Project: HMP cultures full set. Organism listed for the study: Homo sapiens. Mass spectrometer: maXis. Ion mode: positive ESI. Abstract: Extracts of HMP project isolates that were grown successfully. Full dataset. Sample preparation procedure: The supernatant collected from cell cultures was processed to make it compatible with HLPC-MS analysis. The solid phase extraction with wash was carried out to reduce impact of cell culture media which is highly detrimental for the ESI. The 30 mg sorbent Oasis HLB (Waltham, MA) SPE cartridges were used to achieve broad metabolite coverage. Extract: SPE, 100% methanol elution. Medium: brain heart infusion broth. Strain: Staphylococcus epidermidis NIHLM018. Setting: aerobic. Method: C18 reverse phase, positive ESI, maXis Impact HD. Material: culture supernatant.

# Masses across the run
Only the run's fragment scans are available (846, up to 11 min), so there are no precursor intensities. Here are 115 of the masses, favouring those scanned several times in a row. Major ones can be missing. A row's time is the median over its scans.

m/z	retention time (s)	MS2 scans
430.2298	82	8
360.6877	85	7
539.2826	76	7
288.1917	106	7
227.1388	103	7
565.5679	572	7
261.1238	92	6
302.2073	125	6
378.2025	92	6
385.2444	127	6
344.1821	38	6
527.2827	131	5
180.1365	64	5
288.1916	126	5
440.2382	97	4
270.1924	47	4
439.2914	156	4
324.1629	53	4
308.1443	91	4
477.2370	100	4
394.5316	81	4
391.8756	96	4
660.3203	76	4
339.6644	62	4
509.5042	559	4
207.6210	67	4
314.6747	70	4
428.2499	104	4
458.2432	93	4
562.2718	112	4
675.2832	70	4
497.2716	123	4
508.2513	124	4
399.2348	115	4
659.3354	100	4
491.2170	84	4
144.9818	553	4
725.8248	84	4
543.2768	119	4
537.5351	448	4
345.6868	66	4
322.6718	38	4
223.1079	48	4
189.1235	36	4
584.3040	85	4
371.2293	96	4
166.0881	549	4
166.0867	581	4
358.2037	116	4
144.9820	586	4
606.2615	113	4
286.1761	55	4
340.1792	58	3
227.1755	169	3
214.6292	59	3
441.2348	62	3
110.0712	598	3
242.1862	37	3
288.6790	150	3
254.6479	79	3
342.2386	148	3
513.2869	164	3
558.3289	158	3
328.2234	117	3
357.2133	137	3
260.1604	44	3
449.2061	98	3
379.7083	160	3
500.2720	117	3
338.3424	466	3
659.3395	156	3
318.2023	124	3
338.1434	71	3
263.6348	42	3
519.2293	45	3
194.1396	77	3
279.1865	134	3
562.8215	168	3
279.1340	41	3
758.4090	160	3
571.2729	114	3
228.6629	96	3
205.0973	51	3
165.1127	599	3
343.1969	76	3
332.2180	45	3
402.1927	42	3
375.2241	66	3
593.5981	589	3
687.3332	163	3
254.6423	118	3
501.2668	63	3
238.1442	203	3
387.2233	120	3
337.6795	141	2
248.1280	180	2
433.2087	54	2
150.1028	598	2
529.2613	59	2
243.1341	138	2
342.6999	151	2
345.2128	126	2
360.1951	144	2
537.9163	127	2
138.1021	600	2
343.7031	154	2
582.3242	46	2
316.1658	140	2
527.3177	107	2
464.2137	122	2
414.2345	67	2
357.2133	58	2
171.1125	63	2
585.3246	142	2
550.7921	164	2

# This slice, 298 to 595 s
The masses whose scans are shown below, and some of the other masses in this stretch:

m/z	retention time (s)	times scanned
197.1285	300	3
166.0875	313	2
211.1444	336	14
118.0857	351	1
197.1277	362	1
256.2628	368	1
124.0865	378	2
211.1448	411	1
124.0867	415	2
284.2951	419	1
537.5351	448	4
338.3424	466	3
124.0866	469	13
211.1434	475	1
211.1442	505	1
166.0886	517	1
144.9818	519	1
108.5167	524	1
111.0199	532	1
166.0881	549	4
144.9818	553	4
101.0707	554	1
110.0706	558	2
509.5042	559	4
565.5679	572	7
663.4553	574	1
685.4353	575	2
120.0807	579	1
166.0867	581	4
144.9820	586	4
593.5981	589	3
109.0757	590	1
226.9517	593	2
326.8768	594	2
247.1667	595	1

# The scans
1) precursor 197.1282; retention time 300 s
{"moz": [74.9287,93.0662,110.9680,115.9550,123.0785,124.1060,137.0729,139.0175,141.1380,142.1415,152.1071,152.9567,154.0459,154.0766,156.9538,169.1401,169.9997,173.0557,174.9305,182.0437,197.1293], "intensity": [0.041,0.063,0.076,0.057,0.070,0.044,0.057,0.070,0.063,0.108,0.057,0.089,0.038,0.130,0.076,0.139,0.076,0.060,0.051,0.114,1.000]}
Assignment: Best ion formula, uncertain: C10H17N2O2+. This scan alone may not settle the call.

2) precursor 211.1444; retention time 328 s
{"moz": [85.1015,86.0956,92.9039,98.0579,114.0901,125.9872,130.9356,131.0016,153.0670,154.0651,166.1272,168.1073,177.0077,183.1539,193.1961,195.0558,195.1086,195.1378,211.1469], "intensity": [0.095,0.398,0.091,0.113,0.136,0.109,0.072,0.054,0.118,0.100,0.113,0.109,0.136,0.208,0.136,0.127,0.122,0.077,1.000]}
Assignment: Small ions: 86.0956 C5H12N+, 85.1015 C6H13+. Possible markers: 86.0956 (leucine or isoleucine immonium). Formula: undetermined. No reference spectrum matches.

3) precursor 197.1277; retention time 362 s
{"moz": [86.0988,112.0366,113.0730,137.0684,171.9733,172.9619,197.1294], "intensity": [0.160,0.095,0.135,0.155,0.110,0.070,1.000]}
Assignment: Best ion formula, uncertain: C10H17N2O2+.

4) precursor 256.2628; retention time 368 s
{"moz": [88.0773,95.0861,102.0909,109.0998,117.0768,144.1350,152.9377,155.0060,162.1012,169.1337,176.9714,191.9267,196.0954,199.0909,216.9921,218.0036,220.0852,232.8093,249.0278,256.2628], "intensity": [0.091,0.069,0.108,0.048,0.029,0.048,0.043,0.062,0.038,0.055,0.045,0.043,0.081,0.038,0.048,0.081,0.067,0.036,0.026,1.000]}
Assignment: Best ion formula, uncertain: C16H34NO+.

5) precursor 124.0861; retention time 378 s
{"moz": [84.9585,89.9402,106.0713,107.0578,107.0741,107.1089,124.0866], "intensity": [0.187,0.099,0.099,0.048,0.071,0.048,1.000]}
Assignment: Composition C6H10N3+; not identified further. This scan alone may not settle the call.

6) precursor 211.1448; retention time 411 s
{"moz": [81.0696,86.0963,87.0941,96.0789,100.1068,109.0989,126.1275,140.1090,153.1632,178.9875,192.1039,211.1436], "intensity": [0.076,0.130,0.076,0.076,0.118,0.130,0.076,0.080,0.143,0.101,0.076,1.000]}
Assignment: Composition C11H19N2O2+; not identified further. This scan alone may not settle the call.

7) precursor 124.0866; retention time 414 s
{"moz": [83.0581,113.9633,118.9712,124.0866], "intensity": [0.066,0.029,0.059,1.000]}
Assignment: Best ion formula, uncertain: C6H10N3+.

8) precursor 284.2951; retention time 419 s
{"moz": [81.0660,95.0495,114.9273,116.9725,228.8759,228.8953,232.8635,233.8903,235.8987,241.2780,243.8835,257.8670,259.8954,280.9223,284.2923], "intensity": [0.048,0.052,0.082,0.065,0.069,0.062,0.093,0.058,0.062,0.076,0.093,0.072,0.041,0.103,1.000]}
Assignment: Best ion formula, uncertain: C18H38NO+.

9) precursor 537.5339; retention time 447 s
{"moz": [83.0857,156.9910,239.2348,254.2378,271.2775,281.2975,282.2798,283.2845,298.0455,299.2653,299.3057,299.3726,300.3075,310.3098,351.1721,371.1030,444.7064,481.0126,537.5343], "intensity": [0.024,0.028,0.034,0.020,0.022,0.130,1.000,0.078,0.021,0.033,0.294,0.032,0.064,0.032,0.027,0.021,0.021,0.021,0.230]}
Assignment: Tentatively N-[2-(hexadecanoylamino)ethyl]hexadecanamide, CCCCCCCCCCCCCCCC(=O)NCCNC(=O)CCCCCCCCCCCCCCC or a related isomer (C34H68N2O2, [M+H]+). Likely class: Fatty Acyls. This scan alone may not settle the call.
Annotated peaks:
- 537.5343: precursor
- 299.3057: C18H39N2O+
- 282.2798: C18H36NO+

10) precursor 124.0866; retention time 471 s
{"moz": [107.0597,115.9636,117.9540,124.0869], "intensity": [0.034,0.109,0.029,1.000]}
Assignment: Likely formula C6H9N3 ([M+H]+, ion C6H10N3+).

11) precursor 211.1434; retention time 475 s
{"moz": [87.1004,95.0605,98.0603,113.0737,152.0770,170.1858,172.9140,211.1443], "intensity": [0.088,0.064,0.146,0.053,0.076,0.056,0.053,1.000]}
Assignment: Best ion formula, uncertain: C11H19N2O2+.

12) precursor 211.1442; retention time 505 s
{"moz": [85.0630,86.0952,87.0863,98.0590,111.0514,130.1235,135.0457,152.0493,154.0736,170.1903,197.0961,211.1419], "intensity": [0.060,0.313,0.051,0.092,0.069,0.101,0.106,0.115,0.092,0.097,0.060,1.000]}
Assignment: Likely formula C11H18N2O2 ([M+H]+, ion C11H19N2O2+).
Annotated peaks:
- 211.1419: precursor
- 154.0736: C7H10N2O2+•
- 130.1235: C7H16NO+ loss of C4H3NO
- 98.0590: C5H8NO+
- 86.0952: C5H12N+

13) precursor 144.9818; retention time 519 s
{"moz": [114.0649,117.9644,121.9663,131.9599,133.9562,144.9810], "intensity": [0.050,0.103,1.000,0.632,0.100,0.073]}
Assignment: Best ion formula, uncertain: C2H7ClO3P+. This scan alone may not settle the call. Some main peaks are unassigned, so the spectrum may be mixed.

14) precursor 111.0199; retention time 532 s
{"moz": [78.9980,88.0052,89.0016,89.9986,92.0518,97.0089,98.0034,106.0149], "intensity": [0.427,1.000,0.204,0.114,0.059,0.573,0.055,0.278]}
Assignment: Best ion formula, uncertain: C2H8O3P+. This scan alone may not settle the call. Some main peaks are unassigned, so the spectrum may be mixed.

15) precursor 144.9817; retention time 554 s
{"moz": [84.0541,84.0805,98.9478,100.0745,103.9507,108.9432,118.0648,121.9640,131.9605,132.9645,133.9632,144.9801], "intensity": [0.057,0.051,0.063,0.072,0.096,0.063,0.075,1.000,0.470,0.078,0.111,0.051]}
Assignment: Reads as inorganic or metal-containing ion.

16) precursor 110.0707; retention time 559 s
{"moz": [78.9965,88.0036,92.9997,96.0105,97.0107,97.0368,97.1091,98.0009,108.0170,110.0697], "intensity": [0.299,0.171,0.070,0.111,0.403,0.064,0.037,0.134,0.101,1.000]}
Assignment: Likely formula C5H7N3 ([M+H]+, ion C5H8N3+).

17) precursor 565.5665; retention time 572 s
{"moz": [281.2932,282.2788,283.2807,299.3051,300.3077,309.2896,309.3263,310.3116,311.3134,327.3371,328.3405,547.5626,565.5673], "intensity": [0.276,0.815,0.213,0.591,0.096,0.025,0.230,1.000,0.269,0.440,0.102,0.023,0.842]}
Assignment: [M+H]+ of C36H72N2O2; probably N-[2-(hexadecanoylamino)ethyl]octadecanamide, CCCCCCCCCCCCCCCCCC(=O)NCCNC(=O)CCCCCCCCCCCCCCC or a near isomer. Likely class: Fatty Acyls.
Annotated peaks:
- 565.5673: precursor
- 327.3371: C20H43N2O+
- 310.3116: C20H40NO+
- 309.3263: C20H41N2+
- 299.3051: C18H39N2O+
- 282.2788: C18H36NO+
- 281.2932: C18H37N2+

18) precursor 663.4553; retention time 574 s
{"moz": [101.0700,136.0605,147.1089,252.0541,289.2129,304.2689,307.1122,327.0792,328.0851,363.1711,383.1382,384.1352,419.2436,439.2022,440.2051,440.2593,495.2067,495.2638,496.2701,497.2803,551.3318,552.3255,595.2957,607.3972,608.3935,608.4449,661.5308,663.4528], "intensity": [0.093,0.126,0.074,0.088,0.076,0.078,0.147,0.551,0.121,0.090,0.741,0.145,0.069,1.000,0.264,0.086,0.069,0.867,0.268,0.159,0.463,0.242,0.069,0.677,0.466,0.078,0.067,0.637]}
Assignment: Formula C42H63O4P, ion [M+H]+. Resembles Tris(2,4-di-tert-butylphenyl)phosphate (CC(C)(C)c1ccc(OP(=O)(Oc2ccc(C(C)(C)C)cc2C(C)(C)C)Oc2ccc(C(C)(C)C)cc2C(C)(C)C)c(C(C)(C)C)c1) but not peak for peak; possibly an isomer.
Annotated peaks:
- 663.4528: precursor
- 608.3935: C38H57O4P+•
- 495.2638: C30H40O4P+
- 439.2022: C26H32O4P+
- 383.1382: C22H24O4P+

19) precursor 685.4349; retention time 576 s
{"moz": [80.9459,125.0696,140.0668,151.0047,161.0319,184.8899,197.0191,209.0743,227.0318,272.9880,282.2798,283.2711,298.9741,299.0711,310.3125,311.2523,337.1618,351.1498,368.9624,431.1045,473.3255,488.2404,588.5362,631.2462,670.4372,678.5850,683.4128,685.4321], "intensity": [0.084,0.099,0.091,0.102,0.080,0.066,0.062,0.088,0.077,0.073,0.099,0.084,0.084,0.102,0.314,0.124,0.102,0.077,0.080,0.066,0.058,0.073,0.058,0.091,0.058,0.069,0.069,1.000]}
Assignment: Comes out with scan 18, and together they fit one molecule, C42H63O4P, as [M+H]+ there and [M+Na]+ here. So this ion is probably C42H63NaO4P+.

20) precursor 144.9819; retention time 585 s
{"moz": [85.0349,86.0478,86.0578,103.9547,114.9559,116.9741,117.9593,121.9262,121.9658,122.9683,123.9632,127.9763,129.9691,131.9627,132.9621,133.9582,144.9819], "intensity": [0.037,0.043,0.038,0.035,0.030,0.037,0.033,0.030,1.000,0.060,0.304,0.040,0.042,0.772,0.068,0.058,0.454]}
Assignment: Reads as inorganic or metal-containing ion.

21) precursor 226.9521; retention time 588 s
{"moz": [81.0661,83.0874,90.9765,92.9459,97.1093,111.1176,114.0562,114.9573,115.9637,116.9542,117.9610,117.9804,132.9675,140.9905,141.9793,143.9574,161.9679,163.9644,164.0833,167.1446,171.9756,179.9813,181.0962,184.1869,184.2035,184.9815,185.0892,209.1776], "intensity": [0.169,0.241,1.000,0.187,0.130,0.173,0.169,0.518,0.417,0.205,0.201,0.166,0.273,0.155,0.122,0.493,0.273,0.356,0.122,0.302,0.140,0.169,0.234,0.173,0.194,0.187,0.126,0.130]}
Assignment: Reads as salt cluster ion. This scan alone may not settle the call.

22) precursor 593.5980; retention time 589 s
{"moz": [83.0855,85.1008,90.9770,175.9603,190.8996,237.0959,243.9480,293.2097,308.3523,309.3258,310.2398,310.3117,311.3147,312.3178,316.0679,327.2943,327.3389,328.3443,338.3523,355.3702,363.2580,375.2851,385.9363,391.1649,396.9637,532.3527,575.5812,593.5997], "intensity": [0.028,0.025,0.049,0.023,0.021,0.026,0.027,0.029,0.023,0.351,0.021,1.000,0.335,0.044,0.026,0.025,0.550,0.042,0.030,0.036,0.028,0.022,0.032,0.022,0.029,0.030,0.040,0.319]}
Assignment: Tentatively CCCCCCCCCCCCCCCCCC(=O)NCCNC(=O)CCCCCCCCCCCCCCCCC or a related isomer (C38H76N2O2, [M+H]+). This scan alone may not settle the call.
Annotated peaks:
- 593.5997: precursor
- 575.5812: C38H75N2O+ loss of H2O
- 310.3117: C20H40NO+
- 309.3258: C20H41N2+

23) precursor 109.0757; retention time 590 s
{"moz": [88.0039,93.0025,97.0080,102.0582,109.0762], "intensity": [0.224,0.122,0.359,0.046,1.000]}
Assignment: Best ion formula, uncertain: C6H9N2+. This scan alone may not settle the call.

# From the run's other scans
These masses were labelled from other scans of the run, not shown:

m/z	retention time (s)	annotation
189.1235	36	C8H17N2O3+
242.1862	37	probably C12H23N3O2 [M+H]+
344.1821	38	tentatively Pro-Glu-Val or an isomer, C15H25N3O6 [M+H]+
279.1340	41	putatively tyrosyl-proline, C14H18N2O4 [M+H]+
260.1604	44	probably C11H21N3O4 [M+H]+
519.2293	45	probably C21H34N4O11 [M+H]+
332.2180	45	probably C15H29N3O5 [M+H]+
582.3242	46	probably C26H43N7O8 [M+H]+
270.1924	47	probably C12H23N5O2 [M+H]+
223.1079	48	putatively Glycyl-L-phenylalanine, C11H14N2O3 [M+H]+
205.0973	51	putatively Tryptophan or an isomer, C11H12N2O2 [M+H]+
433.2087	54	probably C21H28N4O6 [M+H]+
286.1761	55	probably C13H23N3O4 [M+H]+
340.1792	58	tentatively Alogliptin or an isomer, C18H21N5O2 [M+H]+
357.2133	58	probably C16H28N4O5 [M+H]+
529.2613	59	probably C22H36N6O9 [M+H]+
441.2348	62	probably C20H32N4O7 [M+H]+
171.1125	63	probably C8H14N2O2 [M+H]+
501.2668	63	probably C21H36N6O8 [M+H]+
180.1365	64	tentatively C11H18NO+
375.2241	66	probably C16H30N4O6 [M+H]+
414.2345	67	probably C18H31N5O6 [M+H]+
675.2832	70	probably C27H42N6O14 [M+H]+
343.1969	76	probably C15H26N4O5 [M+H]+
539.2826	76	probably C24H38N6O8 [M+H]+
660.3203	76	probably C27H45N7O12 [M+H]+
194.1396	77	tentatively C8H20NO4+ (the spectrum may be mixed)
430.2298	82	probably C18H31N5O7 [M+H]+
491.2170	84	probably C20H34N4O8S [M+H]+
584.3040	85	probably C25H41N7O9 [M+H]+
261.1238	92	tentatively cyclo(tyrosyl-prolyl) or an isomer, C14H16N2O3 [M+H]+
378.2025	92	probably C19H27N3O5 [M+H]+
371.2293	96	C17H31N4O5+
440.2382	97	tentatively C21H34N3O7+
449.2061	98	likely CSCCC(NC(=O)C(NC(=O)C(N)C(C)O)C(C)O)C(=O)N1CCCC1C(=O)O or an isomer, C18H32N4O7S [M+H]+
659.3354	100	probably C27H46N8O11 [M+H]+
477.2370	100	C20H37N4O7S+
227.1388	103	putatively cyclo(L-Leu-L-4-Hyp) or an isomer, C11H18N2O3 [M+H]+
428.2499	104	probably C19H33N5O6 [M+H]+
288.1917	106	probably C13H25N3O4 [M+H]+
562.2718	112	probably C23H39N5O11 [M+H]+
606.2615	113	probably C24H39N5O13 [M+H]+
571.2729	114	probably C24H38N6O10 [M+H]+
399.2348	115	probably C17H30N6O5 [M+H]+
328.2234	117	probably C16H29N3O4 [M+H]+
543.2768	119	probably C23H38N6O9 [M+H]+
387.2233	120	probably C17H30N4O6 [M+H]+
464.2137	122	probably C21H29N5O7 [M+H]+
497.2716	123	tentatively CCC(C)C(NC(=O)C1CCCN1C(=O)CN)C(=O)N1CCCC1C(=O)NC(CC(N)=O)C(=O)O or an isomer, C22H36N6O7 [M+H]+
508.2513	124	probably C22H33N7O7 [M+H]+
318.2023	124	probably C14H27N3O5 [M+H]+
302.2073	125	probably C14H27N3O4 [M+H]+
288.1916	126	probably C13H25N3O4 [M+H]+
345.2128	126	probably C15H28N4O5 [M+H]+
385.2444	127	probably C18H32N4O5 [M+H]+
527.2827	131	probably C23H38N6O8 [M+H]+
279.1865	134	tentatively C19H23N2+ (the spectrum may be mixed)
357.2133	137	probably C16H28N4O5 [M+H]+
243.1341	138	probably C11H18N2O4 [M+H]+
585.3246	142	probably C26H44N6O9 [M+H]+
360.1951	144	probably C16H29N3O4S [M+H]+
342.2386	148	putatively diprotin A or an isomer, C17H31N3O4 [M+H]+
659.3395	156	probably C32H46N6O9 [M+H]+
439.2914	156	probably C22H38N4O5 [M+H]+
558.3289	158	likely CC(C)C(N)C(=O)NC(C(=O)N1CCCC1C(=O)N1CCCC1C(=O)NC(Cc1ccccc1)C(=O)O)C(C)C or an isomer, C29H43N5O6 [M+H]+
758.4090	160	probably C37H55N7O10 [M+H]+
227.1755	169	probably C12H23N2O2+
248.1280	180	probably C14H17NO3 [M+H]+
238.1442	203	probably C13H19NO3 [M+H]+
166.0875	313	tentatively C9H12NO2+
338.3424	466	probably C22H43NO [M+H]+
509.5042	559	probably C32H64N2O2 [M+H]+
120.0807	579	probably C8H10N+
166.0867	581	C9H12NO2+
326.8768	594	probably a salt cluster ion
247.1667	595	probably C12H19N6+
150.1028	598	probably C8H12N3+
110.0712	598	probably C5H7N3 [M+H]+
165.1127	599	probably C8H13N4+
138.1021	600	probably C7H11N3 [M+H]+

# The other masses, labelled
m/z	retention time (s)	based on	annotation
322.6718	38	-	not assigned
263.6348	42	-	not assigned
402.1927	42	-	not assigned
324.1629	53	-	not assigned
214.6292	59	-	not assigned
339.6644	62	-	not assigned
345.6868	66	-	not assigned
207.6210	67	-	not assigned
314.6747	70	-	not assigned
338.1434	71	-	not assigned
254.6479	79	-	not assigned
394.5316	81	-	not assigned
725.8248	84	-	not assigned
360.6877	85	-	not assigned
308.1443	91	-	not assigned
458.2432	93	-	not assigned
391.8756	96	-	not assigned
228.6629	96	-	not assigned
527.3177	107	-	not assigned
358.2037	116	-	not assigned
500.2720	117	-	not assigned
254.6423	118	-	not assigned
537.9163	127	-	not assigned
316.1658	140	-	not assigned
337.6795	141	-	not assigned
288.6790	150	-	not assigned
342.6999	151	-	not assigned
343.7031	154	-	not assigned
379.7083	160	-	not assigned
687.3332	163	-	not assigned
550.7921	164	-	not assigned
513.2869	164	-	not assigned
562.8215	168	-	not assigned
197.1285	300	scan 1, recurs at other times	tentatively C10H17N2O2+ (perhaps background, or a peak's tail)
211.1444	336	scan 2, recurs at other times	not assigned (perhaps background, or a peak's tail)
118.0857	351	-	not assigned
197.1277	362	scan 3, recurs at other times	tentatively C10H17N2O2+ (perhaps background, or a peak's tail)
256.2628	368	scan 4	tentatively C16H34NO+
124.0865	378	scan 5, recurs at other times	probably C6H10N3+ (perhaps background, or a peak's tail)
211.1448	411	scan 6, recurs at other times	probably C11H19N2O2+ (perhaps background, or a peak's tail)
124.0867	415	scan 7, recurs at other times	tentatively C6H10N3+ (perhaps background, or a peak's tail)
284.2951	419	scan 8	tentatively C18H38NO+
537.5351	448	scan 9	tentatively N-[2-(hexadecanoylamino)ethyl]hexadecanamide or an isomer, C34H68N2O2 [M+H]+, usually a lab contaminant
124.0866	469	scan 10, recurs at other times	probably C6H9N3 [M+H]+ (perhaps background, or a peak's tail)
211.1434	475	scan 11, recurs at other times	tentatively C11H19N2O2+ (perhaps background, or a peak's tail)
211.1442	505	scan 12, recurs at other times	probably C11H18N2O2 [M+H]+ (perhaps background, or a peak's tail)
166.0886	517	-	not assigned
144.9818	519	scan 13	tentatively C2H7ClO3P+ (the spectrum may be mixed)
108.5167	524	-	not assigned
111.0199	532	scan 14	tentatively C2H8O3P+ (the spectrum may be mixed)
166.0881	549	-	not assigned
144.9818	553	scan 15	probably an inorganic or metal-containing ion
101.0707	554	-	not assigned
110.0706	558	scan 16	probably C5H7N3 [M+H]+
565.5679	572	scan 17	likely N-[2-(hexadecanoylamino)ethyl]octadecanamide or an isomer, C36H72N2O2 [M+H]+, usually a lab contaminant
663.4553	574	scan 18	tentatively Tris(2,4-di-tert-butylphenyl)phosphate or an isomer, C42H63O4P [M+H]+, usually a lab contaminant
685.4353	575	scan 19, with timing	probably [M+Na]+ of the molecule that gives 663.4553 (tentatively Tris(2,4-di-tert-butylphenyl)phosphate or an isomer), usually a lab contaminant
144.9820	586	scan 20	probably an inorganic or metal-containing ion
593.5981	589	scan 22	tentatively CCCCCCCCCCCCCCCCCC(=O)NCCNC(=O)CCCCCCCCCCCCCCCCC or an isomer, C38H76N2O2 [M+H]+, usually a lab contaminant
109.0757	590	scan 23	tentatively C6H9N2+
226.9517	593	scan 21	probably a salt cluster ion

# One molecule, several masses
- At 574 s, 2 masses probably come from one molecule, tentatively Tris(2,4-di-tert-butylphenyl)phosphate or an isomer (C42H63O4P), usually a lab contaminant: 663.4553 [M+H]+ and 685.4353 [M+Na]+.